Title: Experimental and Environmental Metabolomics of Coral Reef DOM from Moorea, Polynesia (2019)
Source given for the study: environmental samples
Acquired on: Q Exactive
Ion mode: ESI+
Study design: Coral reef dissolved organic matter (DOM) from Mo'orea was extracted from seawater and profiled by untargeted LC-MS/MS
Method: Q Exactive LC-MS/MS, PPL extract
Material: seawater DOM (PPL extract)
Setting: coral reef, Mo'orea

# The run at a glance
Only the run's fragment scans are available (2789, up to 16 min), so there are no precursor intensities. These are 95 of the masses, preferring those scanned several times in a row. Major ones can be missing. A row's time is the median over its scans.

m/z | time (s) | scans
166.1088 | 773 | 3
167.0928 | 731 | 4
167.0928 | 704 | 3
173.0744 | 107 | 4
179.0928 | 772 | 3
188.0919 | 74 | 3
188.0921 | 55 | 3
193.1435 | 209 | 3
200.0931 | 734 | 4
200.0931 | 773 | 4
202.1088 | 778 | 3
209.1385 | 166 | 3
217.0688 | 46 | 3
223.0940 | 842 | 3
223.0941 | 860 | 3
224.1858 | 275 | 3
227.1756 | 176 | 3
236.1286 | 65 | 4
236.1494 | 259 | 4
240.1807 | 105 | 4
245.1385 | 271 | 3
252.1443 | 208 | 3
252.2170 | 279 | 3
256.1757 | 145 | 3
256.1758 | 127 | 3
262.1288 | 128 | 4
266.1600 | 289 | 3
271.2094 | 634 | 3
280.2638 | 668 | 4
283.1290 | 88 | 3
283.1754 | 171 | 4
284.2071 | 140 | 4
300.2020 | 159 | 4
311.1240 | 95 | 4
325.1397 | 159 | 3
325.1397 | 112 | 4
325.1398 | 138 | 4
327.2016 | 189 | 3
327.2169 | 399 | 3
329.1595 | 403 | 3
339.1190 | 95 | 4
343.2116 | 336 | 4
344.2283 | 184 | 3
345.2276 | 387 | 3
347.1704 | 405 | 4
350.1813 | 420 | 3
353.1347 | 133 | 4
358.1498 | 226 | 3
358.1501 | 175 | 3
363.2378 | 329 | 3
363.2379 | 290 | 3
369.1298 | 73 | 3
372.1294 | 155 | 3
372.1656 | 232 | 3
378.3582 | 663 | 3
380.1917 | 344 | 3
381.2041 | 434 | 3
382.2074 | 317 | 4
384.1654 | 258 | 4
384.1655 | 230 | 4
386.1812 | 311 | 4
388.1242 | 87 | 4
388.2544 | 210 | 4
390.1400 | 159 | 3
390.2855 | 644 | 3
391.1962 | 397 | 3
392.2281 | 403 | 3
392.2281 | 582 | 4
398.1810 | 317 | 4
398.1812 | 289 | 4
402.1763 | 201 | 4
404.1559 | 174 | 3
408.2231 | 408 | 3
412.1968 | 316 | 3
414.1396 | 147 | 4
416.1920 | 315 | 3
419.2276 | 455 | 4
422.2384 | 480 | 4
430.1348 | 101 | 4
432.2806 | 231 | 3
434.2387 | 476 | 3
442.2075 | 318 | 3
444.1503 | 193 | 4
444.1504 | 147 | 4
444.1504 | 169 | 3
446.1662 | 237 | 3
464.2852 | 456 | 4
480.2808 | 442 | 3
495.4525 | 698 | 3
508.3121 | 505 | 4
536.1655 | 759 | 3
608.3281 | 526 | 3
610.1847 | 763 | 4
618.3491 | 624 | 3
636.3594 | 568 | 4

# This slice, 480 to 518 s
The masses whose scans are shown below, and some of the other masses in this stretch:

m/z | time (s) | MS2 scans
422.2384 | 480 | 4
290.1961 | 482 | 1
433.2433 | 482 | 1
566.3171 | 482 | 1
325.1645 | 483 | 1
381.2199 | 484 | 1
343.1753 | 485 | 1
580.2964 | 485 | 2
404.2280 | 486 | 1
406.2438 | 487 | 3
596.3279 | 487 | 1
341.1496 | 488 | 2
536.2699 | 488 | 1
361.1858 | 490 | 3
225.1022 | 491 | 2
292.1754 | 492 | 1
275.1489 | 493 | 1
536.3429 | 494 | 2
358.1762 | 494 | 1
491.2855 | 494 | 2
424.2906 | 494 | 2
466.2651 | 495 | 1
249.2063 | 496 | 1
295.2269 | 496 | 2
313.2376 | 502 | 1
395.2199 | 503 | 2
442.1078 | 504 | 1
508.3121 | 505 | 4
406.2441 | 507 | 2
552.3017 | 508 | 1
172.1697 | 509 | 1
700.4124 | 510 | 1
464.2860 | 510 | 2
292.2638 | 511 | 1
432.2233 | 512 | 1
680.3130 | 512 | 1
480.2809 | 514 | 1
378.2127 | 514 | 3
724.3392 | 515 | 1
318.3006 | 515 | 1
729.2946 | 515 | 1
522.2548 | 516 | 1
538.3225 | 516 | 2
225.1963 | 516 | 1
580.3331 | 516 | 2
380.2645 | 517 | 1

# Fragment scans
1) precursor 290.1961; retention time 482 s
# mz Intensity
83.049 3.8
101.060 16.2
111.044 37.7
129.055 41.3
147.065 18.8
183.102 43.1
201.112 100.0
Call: Composition C14H28NO5+; not identified further. (p = 1.00).
Annotated peaks: 201.112: C10H17O4+; 111.044: C6H7O2+; 101.060: C5H9O2+

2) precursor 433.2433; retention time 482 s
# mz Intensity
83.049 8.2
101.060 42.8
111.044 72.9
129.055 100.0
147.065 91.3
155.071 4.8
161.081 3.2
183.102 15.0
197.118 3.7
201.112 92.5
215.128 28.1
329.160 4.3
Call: Composition C21H37O9+; not identified further. (p = 0.96).
Annotated peaks: 329.160: C16H25O7+; 215.128: C11H19O4+; 201.112: C10H17O4+; 183.102: C10H15O3+; 155.071: C8H11O3+; 111.044: C6H7O2+; 101.060: C5H9O2+; 83.049: C5H7O+

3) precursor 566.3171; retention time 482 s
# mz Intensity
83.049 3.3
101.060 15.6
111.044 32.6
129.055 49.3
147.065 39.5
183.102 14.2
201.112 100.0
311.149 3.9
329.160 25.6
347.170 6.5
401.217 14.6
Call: Ion C26H48NO12+, likely [M+NH4]+ of C26H44O12; structure open. (p = 0.97).
Annotated peaks: 401.217: C20H33O8+; 347.170: C16H27O8+; 329.160: C16H25O7+; 201.112: C10H17O4+; 183.102: C10H15O3+; 111.044: C6H7O2+; 101.060: C5H9O2+

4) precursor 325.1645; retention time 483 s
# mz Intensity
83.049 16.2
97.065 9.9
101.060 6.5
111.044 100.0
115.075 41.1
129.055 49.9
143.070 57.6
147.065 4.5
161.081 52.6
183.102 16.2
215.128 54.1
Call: Ion formula probably C17H25O6+. (p = 0.77).
Annotated peaks: 215.128: C11H19O4+; 183.102: C10H15O3+; 161.081: C7H13O4+; 143.070: C7H11O3+; 115.075: C6H11O2+; 111.044: C6H7O2+; 101.060: C5H9O2+; 97.065: C6H9O+; 83.049: C5H7O+

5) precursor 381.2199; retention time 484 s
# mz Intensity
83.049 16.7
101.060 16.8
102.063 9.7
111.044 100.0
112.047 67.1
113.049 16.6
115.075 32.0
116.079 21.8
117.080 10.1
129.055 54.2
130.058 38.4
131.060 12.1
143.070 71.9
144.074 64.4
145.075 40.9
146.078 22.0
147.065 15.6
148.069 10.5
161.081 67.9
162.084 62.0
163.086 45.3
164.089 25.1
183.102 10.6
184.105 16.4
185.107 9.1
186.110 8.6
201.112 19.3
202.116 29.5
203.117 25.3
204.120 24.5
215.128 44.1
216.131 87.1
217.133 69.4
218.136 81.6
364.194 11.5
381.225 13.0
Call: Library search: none. Formula: undetermined. Neutral losses: NH3 to 364.194. Small ions: 161.081 C7H13O4+, 143.070 C7H11O3+, 115.075 C6H11O2+, 111.044 C6H7O2+, 101.060 C5H9O2+, 83.049 C5H7O+.

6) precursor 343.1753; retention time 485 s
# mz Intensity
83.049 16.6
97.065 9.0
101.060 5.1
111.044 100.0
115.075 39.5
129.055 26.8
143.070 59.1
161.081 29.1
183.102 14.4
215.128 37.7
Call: Composition C17H27O7+; not identified further. (p = 0.98).
Annotated peaks: 215.128: C11H19O4+; 183.102: C10H15O3+; 161.081: C7H13O4+; 143.070: C7H11O3+; 115.075: C6H11O2+; 111.044: C6H7O2+; 101.060: C5H9O2+; 97.065: C6H9O+; 83.049: C5H7O+

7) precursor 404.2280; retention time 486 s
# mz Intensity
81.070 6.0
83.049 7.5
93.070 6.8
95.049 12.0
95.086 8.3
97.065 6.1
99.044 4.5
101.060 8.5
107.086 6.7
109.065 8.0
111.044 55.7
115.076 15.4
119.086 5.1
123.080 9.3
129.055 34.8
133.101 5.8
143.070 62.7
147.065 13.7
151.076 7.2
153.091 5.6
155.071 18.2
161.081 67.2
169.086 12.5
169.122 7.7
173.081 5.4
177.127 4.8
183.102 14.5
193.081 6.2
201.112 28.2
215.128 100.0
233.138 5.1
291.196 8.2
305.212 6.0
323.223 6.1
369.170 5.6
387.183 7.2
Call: Ion formula probably C19H34NO8+. This ion alone may not settle the call. (p = 0.83).
Annotated peaks: 291.196: C18H27O3+; 233.138: C11H21O5+; 215.128: C11H19O4+; 201.112: C10H17O4+; 183.102: C10H15O3+; 177.127: C12H17O+; 173.081: C8H13O4+; 169.122: C10H17O2+; 169.086: C9H13O3+; 161.081: C7H13O4+; 155.071: C8H11O3+; 153.091: C9H13O2+; 151.076: C9H11O2+; 143.070: C7H11O3+; 133.101: C10H13+; 123.080: C8H11O+; 119.086: C9H11+; 115.076: C6H11O2+; 111.044: C6H7O2+; 109.065: C7H9O+; 107.086: C8H11+; 101.060: C5H9O2+; 99.044: C5H7O2+; 97.065: C6H9O+; 95.086: C7H11+; 95.049: C6H7O+; 93.070: C7H9+; 83.049: C5H7O+; 81.070: C6H9+

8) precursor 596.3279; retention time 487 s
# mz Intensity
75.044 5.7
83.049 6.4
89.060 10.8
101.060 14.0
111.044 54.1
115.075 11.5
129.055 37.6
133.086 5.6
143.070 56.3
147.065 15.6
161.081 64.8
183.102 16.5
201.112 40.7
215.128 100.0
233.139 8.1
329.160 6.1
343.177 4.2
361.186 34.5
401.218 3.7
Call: Ion C27H50NO13+, likely [M+NH4]+ of C27H46O13; structure open. (p = 0.99).
Annotated peaks: 361.186: C17H29O8+; 329.160: C16H25O7+; 233.139: C11H21O5+; 215.128: C11H19O4+; 201.112: C10H17O4+; 183.102: C10H15O3+; 161.081: C7H13O4+; 143.070: C7H11O3+; 133.086: C6H13O3+; 115.075: C6H11O2+; 111.044: C6H7O2+; 101.060: C5H9O2+; 89.060: C4H9O2+; 83.049: C5H7O+; 75.044: C3H7O2+

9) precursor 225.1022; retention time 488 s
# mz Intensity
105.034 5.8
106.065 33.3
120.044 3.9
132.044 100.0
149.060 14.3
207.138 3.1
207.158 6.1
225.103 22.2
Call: Composition C14H13N2O+; not identified further. (p = 1.00).
Annotated peaks: 225.103: C14H13N2O+ (precursor); 132.044: C8H6NO+; 106.065: C7H8N+; 105.034: C7H5O+

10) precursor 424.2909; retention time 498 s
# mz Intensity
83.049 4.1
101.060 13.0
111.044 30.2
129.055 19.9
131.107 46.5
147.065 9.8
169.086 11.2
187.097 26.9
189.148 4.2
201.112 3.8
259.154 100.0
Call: Ion C20H42NO8+, likely [M+NH4]+ of C20H38O8; structure open. (p = 0.97).
Annotated peaks: 189.148: C10H21O3+; 187.097: C9H15O4+; 169.086: C9H13O3+; 131.107: C7H15O2+; 111.044: C6H7O2+; 101.060: C5H9O2+; 83.049: C5H7O+

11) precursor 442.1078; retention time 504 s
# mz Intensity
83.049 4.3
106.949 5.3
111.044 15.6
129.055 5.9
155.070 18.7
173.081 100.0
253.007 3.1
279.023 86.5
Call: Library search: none. Tentative formulas, best first: C21H20N3O6S+ 0.09. Small ions: 173.081 C8H13O4+, 155.070 C8H11O3+, 111.044 C6H7O2+.

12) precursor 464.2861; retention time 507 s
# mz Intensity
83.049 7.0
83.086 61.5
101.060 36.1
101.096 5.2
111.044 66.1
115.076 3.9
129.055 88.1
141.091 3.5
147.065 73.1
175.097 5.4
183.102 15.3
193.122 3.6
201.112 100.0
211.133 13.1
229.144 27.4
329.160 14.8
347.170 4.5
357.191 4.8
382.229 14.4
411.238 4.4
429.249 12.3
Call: Ion C22H42NO9+, likely [M+NH4]+ of C22H38O9; structure open. (p = 0.98).
Annotated peaks: 429.249: C22H37O8+; 411.238: C22H35O7+; 347.170: C16H27O8+; 229.144: C12H21O4+; 211.133: C12H19O3+; 201.112: C10H17O4+; 183.102: C10H15O3+; 175.097: C8H15O4+; 111.044: C6H7O2+; 101.096: C6H13O+; 101.060: C5H9O2+; 83.086: C6H11+; 83.049: C5H7O+

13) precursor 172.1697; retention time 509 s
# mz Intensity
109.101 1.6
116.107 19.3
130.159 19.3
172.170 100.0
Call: Ion C10H22NO+, likely [M+H]+ of C10H21NO; structure open. (p = 0.98). Class: Carboxylic acids and derivatives.
Annotated peaks: 172.170: C10H22NO+ (precursor); 130.159: C8H20N+; 116.107: C6H14NO+; 109.101: C8H13+
Ranked candidates for C10H21NO [M+H]+: N,N-Dibutylacetamide, CCCCN(CCCC)C(C)=O (17%); something else (83%)

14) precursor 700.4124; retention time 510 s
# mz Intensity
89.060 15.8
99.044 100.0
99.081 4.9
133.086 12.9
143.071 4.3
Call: Ion C32H62NO15+, likely [M+NH4]+ of C32H58O15; structure open. (p = 0.99). Class: Carboxylic acids and derivatives.
Annotated peaks: 143.071: C7H11O3+; 133.086: C6H13O3+; 99.081: C6H11O+; 99.044: C5H7O2+; 89.060: C4H9O2+

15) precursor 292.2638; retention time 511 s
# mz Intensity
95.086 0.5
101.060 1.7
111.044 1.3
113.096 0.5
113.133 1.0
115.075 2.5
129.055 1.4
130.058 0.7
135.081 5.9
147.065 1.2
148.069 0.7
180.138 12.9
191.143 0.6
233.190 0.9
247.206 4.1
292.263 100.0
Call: Ion C19H34NO+, likely [M+H]+ of C19H33NO; structure open. (p = 0.96). Class: Benzene and substituted derivatives.
Annotated peaks: 292.263: C19H34NO+ (precursor); 247.206: C17H27O+; 233.190: C16H25O+; 191.143: C13H19O+; 180.138: C11H18NO+; 135.081: C9H11O+; 113.133: C8H17+; 95.086: C7H11+

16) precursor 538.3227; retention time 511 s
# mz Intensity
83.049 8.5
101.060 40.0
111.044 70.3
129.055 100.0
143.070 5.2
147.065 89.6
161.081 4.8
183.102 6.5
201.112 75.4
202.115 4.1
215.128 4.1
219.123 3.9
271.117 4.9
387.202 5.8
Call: Ion C25H48NO11+, likely [M+NH4]+ of C25H44O11; structure open. (p = 0.88).
Annotated peaks: 271.117: C13H19O6+; 215.128: C11H19O4+; 201.112: C10H17O4+; 183.102: C10H15O3+; 161.081: C7H13O4+; 143.070: C7H11O3+; 111.044: C6H7O2+; 101.060: C5H9O2+; 83.049: C5H7O+

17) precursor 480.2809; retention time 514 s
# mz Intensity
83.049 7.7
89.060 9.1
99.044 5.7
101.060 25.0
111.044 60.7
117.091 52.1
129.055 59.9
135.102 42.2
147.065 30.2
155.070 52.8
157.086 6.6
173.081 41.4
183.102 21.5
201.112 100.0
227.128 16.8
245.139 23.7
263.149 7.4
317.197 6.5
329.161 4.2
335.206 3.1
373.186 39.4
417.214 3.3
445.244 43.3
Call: Ion C22H42NO10+, likely [M+NH4]+ of C22H38O10; structure open. (p = 1.00). Class: Carboxylic acids and derivatives.
Annotated peaks: 445.244: C22H37O9+; 317.197: C16H29O6+; 263.149: C12H23O6+; 245.139: C12H21O5+; 227.128: C12H19O4+; 201.112: C10H17O4+; 183.102: C10H15O3+; 173.081: C8H13O4+; 157.086: C8H13O3+; 155.070: C8H11O3+; 135.102: C6H15O3+; 117.091: C6H13O2+; 111.044: C6H7O2+; 101.060: C5H9O2+; 99.044: C5H7O2+; 89.060: C4H9O2+; 83.049: C5H7O+

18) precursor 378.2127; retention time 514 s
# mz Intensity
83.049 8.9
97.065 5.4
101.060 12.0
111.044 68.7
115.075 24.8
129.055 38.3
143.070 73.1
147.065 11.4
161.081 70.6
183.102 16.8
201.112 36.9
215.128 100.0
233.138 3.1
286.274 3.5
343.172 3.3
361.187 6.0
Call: Ion C17H32NO8+, likely [M+NH4]+ of C17H28O8; structure open. (p = 1.00). Class: Carboxylic acids and derivatives.
Annotated peaks: 361.187: C17H29O8+; 215.128: C11H19O4+; 201.112: C10H17O4+; 183.102: C10H15O3+; 161.081: C7H13O4+; 143.070: C7H11O3+; 115.075: C6H11O2+; 111.044: C6H7O2+; 101.060: C5H9O2+; 97.065: C6H9O+; 83.049: C5H7O+
Ranked candidates for C17H28O8 [M+NH4]+: COC(=O)CCCCC(=O)OCCCCOC(=O)CCCCC(=O)O (in silico) (7%); O=C(O)CCCCCC(=O)OCCCCOC(=O)CCCCC(=O)O (in silico) (4%); something else (89%)

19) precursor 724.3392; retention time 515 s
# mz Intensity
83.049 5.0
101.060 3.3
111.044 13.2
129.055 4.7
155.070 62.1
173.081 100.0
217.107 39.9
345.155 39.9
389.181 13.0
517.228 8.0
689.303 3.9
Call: Ion C32H54NO17+, likely [M+NH4]+ of C32H50O17; structure open. (p = 0.77). Class: Carboxylic acids and derivatives.
Annotated peaks: 517.228: C24H37O12+; 389.181: C18H29O9+; 345.155: C16H25O8+; 217.107: C10H17O5+; 173.081: C8H13O4+; 155.070: C8H11O3+; 111.044: C6H7O2+; 83.049: C5H7O+

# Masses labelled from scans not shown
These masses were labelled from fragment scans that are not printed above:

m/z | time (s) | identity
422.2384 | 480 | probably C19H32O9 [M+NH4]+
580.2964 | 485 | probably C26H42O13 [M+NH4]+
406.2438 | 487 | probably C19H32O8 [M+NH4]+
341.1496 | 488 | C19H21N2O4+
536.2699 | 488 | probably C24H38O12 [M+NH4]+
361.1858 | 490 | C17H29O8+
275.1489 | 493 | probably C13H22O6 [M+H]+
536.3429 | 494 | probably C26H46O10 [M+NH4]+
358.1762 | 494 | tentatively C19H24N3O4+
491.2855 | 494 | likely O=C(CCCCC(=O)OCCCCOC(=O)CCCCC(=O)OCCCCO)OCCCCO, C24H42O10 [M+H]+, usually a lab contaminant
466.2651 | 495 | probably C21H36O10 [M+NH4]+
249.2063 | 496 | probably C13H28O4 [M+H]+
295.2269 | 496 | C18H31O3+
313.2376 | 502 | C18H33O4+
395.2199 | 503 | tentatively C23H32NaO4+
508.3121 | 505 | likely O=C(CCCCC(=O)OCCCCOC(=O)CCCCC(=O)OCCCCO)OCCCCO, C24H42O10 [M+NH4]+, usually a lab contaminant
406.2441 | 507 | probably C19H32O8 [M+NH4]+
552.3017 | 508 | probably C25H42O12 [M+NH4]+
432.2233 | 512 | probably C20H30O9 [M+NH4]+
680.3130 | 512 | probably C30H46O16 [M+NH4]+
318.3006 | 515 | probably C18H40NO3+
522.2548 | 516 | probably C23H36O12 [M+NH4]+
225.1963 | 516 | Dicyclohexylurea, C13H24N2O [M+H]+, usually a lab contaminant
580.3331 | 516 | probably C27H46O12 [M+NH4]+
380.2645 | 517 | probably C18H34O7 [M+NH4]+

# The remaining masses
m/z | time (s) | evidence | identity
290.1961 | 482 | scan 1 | C14H28NO5+
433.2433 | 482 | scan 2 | C21H37O9+
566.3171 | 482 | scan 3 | probably C26H44O12 [M+NH4]+
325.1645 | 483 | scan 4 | tentatively C17H25O6+
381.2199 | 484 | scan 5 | unlabelled
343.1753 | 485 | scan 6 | C17H27O7+
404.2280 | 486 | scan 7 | tentatively C19H34NO8+
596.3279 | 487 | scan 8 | probably C27H46O13 [M+NH4]+
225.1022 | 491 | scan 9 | C14H13N2O+
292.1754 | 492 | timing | probably [M+NH4]+ of the molecule that gives 275.1489 (C13H22O6)
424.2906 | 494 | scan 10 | probably C20H38O8 [M+NH4]+
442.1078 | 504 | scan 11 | unlabelled
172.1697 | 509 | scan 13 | probably C10H21NO [M+H]+
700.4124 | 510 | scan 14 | probably C32H58O15 [M+NH4]+
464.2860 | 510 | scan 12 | probably C22H38O9 [M+NH4]+
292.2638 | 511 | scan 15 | probably C19H33NO [M+H]+
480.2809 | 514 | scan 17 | probably C22H38O10 [M+NH4]+
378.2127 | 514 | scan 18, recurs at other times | probably C17H28O8 [M+NH4]+ (perhaps background, or a peak's tail)
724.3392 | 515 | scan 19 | probably C32H50O17 [M+NH4]+
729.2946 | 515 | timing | probably [M+Na]+ of the molecule that gives 724.3392 (C32H50O17)
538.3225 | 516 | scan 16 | probably C25H44O11 [M+NH4]+

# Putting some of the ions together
- At 493 s, 2 masses probably come from one molecule, C13H22O6: 275.1489 [M+H]+ and 292.1754 [M+NH4]+.
- At 515 s, 2 masses probably come from one molecule, C32H50O17: 724.3392 [M+NH4]+ and 729.2946 [M+Na]+.